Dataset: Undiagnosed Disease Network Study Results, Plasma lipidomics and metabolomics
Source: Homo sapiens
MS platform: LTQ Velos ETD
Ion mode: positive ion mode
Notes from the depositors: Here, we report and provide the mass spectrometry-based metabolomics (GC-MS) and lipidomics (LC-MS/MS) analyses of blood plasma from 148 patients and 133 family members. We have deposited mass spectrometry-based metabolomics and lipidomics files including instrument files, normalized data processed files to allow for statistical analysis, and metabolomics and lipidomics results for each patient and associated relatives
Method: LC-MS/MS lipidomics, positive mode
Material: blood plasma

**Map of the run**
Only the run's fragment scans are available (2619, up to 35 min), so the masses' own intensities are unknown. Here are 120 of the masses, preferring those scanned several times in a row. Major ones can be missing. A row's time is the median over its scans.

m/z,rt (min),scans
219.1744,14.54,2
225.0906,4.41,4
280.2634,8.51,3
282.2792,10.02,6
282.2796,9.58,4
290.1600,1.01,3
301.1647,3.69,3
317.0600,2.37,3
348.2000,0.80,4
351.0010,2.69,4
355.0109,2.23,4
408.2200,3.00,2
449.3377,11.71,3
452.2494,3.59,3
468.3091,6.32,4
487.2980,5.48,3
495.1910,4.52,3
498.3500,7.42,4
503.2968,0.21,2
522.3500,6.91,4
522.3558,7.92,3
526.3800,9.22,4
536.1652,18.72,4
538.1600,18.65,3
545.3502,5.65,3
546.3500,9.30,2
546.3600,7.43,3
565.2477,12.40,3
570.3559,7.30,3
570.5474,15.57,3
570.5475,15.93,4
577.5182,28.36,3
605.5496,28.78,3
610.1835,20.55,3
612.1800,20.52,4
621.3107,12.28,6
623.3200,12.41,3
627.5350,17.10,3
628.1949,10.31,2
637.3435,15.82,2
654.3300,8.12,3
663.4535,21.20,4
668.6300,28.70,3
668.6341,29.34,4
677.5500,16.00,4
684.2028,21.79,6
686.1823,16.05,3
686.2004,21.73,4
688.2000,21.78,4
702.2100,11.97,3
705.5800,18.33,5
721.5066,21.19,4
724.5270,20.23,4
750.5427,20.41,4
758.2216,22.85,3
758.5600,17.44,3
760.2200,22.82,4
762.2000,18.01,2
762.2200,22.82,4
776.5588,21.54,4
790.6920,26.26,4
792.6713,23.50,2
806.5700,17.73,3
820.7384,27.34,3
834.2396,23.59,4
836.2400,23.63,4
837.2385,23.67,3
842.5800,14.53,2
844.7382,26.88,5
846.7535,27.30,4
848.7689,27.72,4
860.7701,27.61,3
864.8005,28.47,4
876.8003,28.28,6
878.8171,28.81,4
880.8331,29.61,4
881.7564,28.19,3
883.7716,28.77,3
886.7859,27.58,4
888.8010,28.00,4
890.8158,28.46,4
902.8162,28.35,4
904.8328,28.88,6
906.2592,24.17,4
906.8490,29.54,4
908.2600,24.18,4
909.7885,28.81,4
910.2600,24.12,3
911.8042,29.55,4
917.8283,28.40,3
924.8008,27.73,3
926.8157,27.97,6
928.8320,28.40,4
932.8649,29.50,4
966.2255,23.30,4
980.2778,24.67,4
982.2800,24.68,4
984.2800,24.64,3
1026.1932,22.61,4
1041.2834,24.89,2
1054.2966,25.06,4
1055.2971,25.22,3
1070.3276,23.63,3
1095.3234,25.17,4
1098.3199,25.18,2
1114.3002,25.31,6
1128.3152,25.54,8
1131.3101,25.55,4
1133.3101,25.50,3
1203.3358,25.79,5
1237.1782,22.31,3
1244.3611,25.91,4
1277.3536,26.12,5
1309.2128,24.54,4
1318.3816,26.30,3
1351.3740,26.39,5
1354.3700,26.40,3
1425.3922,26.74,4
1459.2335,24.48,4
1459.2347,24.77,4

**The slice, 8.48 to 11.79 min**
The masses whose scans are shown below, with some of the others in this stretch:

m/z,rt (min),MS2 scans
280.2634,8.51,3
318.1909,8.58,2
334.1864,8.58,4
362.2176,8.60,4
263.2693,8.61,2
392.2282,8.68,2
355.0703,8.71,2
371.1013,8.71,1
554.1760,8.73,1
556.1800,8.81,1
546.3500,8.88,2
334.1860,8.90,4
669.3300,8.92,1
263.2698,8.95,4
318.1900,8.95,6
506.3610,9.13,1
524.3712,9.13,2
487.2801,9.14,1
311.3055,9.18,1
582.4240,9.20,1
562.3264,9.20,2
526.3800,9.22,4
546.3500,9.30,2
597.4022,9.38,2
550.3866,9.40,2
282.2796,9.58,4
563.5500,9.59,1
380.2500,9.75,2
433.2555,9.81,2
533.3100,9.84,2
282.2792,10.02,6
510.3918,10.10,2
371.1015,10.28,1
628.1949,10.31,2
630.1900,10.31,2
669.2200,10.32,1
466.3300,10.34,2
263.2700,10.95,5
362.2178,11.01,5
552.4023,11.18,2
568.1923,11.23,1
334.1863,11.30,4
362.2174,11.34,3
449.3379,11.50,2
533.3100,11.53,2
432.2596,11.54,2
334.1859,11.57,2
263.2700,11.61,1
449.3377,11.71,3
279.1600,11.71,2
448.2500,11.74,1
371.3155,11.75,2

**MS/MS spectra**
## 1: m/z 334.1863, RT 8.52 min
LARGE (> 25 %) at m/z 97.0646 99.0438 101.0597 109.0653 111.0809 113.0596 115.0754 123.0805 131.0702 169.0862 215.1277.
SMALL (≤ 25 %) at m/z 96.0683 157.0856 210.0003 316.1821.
C15H28NO7+; most likely C15H24O7 as [M+NH4]+. No structure assigned. A better scan would help confirm this. (p = 0.72).
Peak assignments:
  97.0646 = C6H9O+
  99.0438 = C5H7O2+
  101.0597 = C5H9O2+
  109.0653 = C7H9O+
  111.0809 = C7H11O+
  113.0596 = C6H9O2+
  115.0754 = C6H11O2+
  123.0805 = C8H11O+
  131.0702 = C6H11O3+
  157.0856 = C8H13O3+
  169.0862 = C9H13O3+
  215.1277 = C11H19O4+

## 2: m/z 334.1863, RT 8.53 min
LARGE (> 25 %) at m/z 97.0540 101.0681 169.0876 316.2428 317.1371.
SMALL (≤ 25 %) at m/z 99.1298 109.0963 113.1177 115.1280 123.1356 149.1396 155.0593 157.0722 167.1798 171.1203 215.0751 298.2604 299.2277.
Tentative composition C15H28NO7+. A better scan would help confirm this.

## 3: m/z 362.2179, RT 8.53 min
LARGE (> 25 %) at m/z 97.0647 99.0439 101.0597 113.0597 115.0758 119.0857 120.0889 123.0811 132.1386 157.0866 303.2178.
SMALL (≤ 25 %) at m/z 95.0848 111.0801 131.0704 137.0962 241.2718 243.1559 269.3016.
Tentative composition C17H32NO7+. (p = 0.59).
Peak assignments:
  95.0848 = C7H11+
  97.0647 = C6H9O+
  99.0439 = C5H7O2+
  101.0597 = C5H9O2+
  111.0801 = C7H11O+
  113.0597 = C6H9O2+
  115.0758 = C6H11O2+
  119.0857 = C9H11+
  123.0811 = C8H11O+
  131.0704 = C6H11O3+
  137.0962 = C9H13O+
  157.0866 = C8H13O3+
  303.2178 = C16H31O5+

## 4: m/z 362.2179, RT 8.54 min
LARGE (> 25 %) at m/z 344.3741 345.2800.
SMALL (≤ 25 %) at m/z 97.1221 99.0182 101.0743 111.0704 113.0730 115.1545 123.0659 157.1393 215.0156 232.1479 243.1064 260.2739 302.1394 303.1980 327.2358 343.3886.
Composition C17H32NO7+; not identified further. A better scan would help confirm this.

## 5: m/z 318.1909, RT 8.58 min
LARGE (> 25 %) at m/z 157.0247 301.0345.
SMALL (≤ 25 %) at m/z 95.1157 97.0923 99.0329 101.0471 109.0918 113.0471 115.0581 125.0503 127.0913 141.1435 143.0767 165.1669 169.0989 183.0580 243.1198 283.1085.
Composition C15H28NO6+; not identified further. A better scan would help confirm this. Some main peaks are unassigned, so the spectrum may be mixed.

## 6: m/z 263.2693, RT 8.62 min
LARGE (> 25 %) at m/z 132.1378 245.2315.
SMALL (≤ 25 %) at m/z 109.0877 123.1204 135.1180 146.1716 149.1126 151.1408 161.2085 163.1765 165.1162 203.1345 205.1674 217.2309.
Tentative composition C14H35N2O2+. A better scan would help confirm this. (p = 0.73).
Peak assignments:
  132.1378 = C7H18NO+

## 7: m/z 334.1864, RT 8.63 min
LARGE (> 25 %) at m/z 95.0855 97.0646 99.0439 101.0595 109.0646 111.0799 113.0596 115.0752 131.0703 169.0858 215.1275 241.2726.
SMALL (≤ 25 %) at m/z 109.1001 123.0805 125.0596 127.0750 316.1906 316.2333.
C15H28NO7+; most likely C15H24O7 as [M+NH4]+. No structure assigned. A better scan would help confirm this. (p = 0.74).
Peak assignments:
  95.0855 = C7H11+
  97.0646 = C6H9O+
  99.0439 = C5H7O2+
  101.0595 = C5H9O2+
  109.0646 = C7H9O+
  111.0799 = C7H11O+
  113.0596 = C6H9O2+
  115.0752 = C6H11O2+
  123.0805 = C8H11O+
  125.0596 = C7H9O2+
  127.0750 = C7H11O2+
  131.0703 = C6H11O3+
  169.0858 = C9H13O3+
  215.1275 = C11H19O4+

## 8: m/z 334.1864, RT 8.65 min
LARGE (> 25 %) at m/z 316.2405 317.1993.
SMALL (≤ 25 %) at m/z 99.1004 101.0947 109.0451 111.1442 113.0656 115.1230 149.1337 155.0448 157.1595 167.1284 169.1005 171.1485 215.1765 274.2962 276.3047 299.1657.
Composition C15H28NO7+; not identified further. A better scan would help confirm this.

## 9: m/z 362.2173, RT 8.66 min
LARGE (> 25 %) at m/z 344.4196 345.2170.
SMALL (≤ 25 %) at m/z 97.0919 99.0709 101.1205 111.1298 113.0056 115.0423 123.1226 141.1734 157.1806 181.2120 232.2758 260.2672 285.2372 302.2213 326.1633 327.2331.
Composition C17H32NO7+; not identified further. A better scan would help confirm this.

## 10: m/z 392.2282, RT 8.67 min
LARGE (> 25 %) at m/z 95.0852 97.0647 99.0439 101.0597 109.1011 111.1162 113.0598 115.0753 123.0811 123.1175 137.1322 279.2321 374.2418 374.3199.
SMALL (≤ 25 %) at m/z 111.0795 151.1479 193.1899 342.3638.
Small ions: 151.1479 C11H19+, 137.1322 C10H17+, 123.1175 C9H15+, 123.0811 C8H11O+, 113.0598 C6H9O2+, 111.1162 C8H15+, 109.1011 C8H13+, 95.0852 C7H11+.

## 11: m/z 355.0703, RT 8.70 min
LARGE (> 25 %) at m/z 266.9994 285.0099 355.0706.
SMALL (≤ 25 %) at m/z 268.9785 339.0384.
Likely siloxane background ion. (p = 0.95)

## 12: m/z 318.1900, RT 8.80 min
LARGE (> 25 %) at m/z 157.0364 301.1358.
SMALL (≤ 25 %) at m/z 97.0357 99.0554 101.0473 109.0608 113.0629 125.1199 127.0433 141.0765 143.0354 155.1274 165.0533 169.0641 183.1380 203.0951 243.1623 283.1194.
Composition C15H28NO6+; not identified further. A better scan would help confirm this. Some main peaks are unassigned, so the spectrum may be mixed.

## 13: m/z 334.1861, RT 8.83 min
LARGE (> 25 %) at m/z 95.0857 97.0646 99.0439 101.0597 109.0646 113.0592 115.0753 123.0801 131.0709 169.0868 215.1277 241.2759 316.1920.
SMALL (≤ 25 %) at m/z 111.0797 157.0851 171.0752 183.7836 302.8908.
C15H28NO7+; most likely C15H24O7 as [M+NH4]+. No structure assigned. A better scan would help confirm this. (p = 0.73).
Peak assignments:
  95.0857 = C7H11+
  97.0646 = C6H9O+
  99.0439 = C5H7O2+
  101.0597 = C5H9O2+
  109.0646 = C7H9O+
  111.0797 = C7H11O+
  113.0592 = C6H9O2+
  115.0753 = C6H11O2+
  123.0801 = C8H11O+
  131.0709 = C6H11O3+
  157.0851 = C8H13O3+
  169.0868 = C9H13O3+
  215.1277 = C11H19O4+

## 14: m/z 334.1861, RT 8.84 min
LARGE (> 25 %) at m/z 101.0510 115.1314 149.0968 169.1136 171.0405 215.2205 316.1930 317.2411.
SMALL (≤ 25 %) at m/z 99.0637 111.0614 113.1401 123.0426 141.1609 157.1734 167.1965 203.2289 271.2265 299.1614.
Tentative composition C15H28NO7+. A better scan would help confirm this.

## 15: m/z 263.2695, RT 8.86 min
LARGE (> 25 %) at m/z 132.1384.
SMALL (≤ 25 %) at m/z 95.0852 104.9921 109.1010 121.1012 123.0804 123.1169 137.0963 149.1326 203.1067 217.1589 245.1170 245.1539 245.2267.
Tentative composition C14H35N2O2+. (p = 0.74).
Peak assignments:
  95.0852 = C7H11+
  109.1010 = C8H13+
  123.1169 = C9H15+
  132.1384 = C7H18NO+

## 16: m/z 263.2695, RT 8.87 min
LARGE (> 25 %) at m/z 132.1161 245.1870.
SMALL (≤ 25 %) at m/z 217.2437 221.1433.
Tentative composition C14H35N2O2+. A better scan would help confirm this. Some main peaks are unassigned, so the spectrum may be mixed.

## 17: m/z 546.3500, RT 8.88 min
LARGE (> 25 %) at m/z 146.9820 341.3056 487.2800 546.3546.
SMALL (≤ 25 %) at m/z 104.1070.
Probably LPC 18:0, C26H54NO7P, as [M+Na]+. (p = 0.74).
Peak assignments:
  104.1070 = C5H14NO+
  146.9820 = C2H5NaO4P+
  341.3056 = C21H41O3+
  487.2800 = C23H45NaO7P+
  546.3546 = C26H54NNaO7P+ (precursor)

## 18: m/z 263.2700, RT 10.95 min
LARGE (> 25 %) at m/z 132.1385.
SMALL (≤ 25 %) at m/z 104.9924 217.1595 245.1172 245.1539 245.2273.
Tentative composition C14H35N2O2+. (p = 0.74).
Peak assignments:
  132.1385 = C7H18NO+

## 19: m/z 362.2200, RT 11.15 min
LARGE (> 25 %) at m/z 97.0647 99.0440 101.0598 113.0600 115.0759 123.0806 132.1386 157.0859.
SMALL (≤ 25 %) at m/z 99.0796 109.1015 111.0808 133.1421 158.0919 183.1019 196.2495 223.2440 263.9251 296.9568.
Small ions: 132.1386 C7H18NO+, 123.0806 C8H11O+, 115.0759 C6H11O2+, 113.0600 C6H9O2+, 111.0808 C7H11O+, 109.1015 C8H13+, 101.0598 C5H9O2+.

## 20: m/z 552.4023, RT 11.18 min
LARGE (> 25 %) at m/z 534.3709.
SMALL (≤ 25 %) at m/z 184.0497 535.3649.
Tentative composition C28H59NO7P+. (p = 0.88) Likely class: Glycerophospholipids. A better scan would help confirm this.

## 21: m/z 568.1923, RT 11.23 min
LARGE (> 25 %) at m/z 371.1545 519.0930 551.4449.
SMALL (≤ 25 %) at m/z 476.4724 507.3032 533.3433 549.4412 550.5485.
Likely siloxane background ion. A better scan would help confirm this. (p = 0.93)

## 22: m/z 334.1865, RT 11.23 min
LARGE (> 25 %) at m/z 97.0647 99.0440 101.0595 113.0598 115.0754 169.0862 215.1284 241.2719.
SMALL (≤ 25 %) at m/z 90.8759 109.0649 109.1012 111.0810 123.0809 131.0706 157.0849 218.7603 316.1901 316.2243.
Tentative composition C15H28NO7+. The call may need more than this one scan. (p = 0.79).
Peak assignments:
  97.0647 = C6H9O+
  99.0440 = C5H7O2+
  101.0595 = C5H9O2+
  109.0649 = C7H9O+
  109.1012 = C8H13+
  111.0810 = C7H11O+
  113.0598 = C6H9O2+
  115.0754 = C6H11O2+
  123.0809 = C8H11O+
  131.0706 = C6H11O3+
  169.0862 = C9H13O3+
  215.1284 = C11H19O4+

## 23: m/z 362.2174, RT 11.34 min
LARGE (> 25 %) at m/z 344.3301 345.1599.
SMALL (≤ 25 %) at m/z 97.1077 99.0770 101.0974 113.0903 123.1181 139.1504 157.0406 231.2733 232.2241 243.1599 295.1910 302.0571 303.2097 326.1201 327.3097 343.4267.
Composition C17H32NO7+; not identified further. A better scan would help confirm this.

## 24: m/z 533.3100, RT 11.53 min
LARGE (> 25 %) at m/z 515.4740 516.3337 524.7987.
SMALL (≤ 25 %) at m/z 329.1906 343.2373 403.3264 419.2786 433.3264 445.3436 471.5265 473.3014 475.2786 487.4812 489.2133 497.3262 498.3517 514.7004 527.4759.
Tentative composition C30H45O8+. A better scan would help confirm this.

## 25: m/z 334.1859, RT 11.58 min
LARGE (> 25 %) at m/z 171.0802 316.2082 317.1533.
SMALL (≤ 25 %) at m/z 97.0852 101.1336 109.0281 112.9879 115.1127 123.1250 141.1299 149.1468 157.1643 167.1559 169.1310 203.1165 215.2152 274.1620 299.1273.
Composition C15H28NO7+; not identified further. A better scan would help confirm this.

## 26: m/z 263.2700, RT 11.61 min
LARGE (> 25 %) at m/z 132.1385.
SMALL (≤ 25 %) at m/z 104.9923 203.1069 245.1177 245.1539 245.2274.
Tentative composition C14H35N2O2+. (p = 0.74).
Peak assignments:
  132.1385 = C7H18NO+

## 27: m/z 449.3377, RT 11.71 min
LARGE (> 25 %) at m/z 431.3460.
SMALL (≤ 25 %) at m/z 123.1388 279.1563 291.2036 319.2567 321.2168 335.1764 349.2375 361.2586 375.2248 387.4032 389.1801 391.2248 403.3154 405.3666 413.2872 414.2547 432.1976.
Tentative composition C26H45N2O4+. A better scan would help confirm this.

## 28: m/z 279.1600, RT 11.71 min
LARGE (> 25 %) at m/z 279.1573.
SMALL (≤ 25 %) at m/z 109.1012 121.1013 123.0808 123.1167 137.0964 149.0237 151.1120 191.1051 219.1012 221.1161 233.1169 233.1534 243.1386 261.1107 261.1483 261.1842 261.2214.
Tentative composition C16H23O4+. (p = 0.80).
Peak assignments:
  109.1012 = C8H13+
  121.1013 = C9H13+
  123.0808 = C8H11O+
  123.1167 = C9H15+
  137.0964 = C9H13O+
  149.0237 = C8H5O3+
  151.1120 = C10H15O+
  219.1012 = C13H15O3+
  233.1169 = C14H17O3+
  233.1534 = C15H21O2+
  243.1386 = C16H19O2+
  261.1483 = C16H21O3+
  279.1573 = C16H23O4+ (precursor)

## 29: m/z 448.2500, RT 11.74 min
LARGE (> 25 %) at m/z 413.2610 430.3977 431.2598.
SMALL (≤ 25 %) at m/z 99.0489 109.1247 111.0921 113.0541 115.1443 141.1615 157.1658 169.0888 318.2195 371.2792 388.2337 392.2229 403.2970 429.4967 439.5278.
Small ions: 111.0921 C6H11N2+.

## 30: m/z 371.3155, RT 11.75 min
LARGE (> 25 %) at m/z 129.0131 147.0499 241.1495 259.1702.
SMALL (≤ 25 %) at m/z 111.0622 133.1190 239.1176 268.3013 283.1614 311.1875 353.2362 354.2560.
Composition C22H43O4+; not identified further. A better scan would help confirm this. Some main peaks are unassigned, so the spectrum may be mixed.

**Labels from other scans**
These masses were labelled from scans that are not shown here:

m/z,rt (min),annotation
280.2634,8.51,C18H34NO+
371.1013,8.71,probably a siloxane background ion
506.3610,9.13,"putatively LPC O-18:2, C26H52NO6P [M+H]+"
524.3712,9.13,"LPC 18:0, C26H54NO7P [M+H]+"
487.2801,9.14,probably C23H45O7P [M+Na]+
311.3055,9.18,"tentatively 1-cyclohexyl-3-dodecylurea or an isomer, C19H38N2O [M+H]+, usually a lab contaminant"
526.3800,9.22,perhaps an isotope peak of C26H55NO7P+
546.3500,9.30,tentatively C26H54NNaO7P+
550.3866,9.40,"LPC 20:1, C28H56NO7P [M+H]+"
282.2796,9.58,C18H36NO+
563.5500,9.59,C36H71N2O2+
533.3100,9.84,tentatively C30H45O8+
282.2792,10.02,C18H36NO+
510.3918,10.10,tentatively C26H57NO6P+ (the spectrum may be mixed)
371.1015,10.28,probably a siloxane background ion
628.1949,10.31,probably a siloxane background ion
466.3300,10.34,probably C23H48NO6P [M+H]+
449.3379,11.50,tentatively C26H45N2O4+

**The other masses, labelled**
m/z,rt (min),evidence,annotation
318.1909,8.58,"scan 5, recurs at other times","probably C15H28NO6+ (the spectrum may be mixed) (perhaps background, or a peak's tail)"
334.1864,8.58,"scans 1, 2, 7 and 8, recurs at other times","probably C15H24O7 [M+NH4]+ (perhaps background, or a peak's tail)"
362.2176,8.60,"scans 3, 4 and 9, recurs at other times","tentatively C17H32NO7+ (perhaps background, or a peak's tail)"
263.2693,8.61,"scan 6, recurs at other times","tentatively C14H35N2O2+ (perhaps background, or a peak's tail)"
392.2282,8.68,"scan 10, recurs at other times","no label (perhaps background, or a peak's tail)"
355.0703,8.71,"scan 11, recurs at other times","probably a siloxane background ion (perhaps background, or a peak's tail)"
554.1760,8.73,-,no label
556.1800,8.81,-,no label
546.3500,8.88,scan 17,"likely LPC 18:0, C26H54NO7P [M+Na]+"
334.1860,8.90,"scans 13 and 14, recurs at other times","probably C15H24O7 [M+NH4]+ (perhaps background, or a peak's tail)"
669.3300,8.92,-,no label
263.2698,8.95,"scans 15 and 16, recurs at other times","tentatively C14H35N2O2+ (perhaps background, or a peak's tail)"
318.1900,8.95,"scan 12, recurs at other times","probably C15H28NO6+ (the spectrum may be mixed) (perhaps background, or a peak's tail)"
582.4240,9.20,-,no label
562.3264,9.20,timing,probably [M+K]+ of the molecule that gives 524.3712 (LPC 18:0)
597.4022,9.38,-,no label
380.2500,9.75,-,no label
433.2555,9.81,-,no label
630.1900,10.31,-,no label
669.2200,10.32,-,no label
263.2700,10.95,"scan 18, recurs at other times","tentatively C14H35N2O2+ (perhaps background, or a peak's tail)"
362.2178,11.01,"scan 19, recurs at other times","no label (perhaps background, or a peak's tail)"
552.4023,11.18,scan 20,tentatively C28H59NO7P+
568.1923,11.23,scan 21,probably a siloxane background ion
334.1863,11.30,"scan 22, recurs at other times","tentatively C15H28NO7+ (perhaps background, or a peak's tail)"
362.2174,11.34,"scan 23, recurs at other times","probably C17H32NO7+ (perhaps background, or a peak's tail)"
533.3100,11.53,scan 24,tentatively C30H45O8+
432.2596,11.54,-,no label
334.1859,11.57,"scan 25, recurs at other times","probably C15H28NO7+ (perhaps background, or a peak's tail)"
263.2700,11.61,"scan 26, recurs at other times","tentatively C14H35N2O2+ (perhaps background, or a peak's tail)"
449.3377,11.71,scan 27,tentatively C26H45N2O4+
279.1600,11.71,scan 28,tentatively C16H23O4+
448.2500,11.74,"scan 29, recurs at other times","no label (perhaps background, or a peak's tail)"
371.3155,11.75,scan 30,probably C22H43O4+ (the spectrum may be mixed)

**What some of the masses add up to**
- At 9.13 min, 2 masses probably come from one molecule, LPC 18:0 (C26H54NO7P): 524.3712 [M+H]+ and 562.3264 [M+K]+.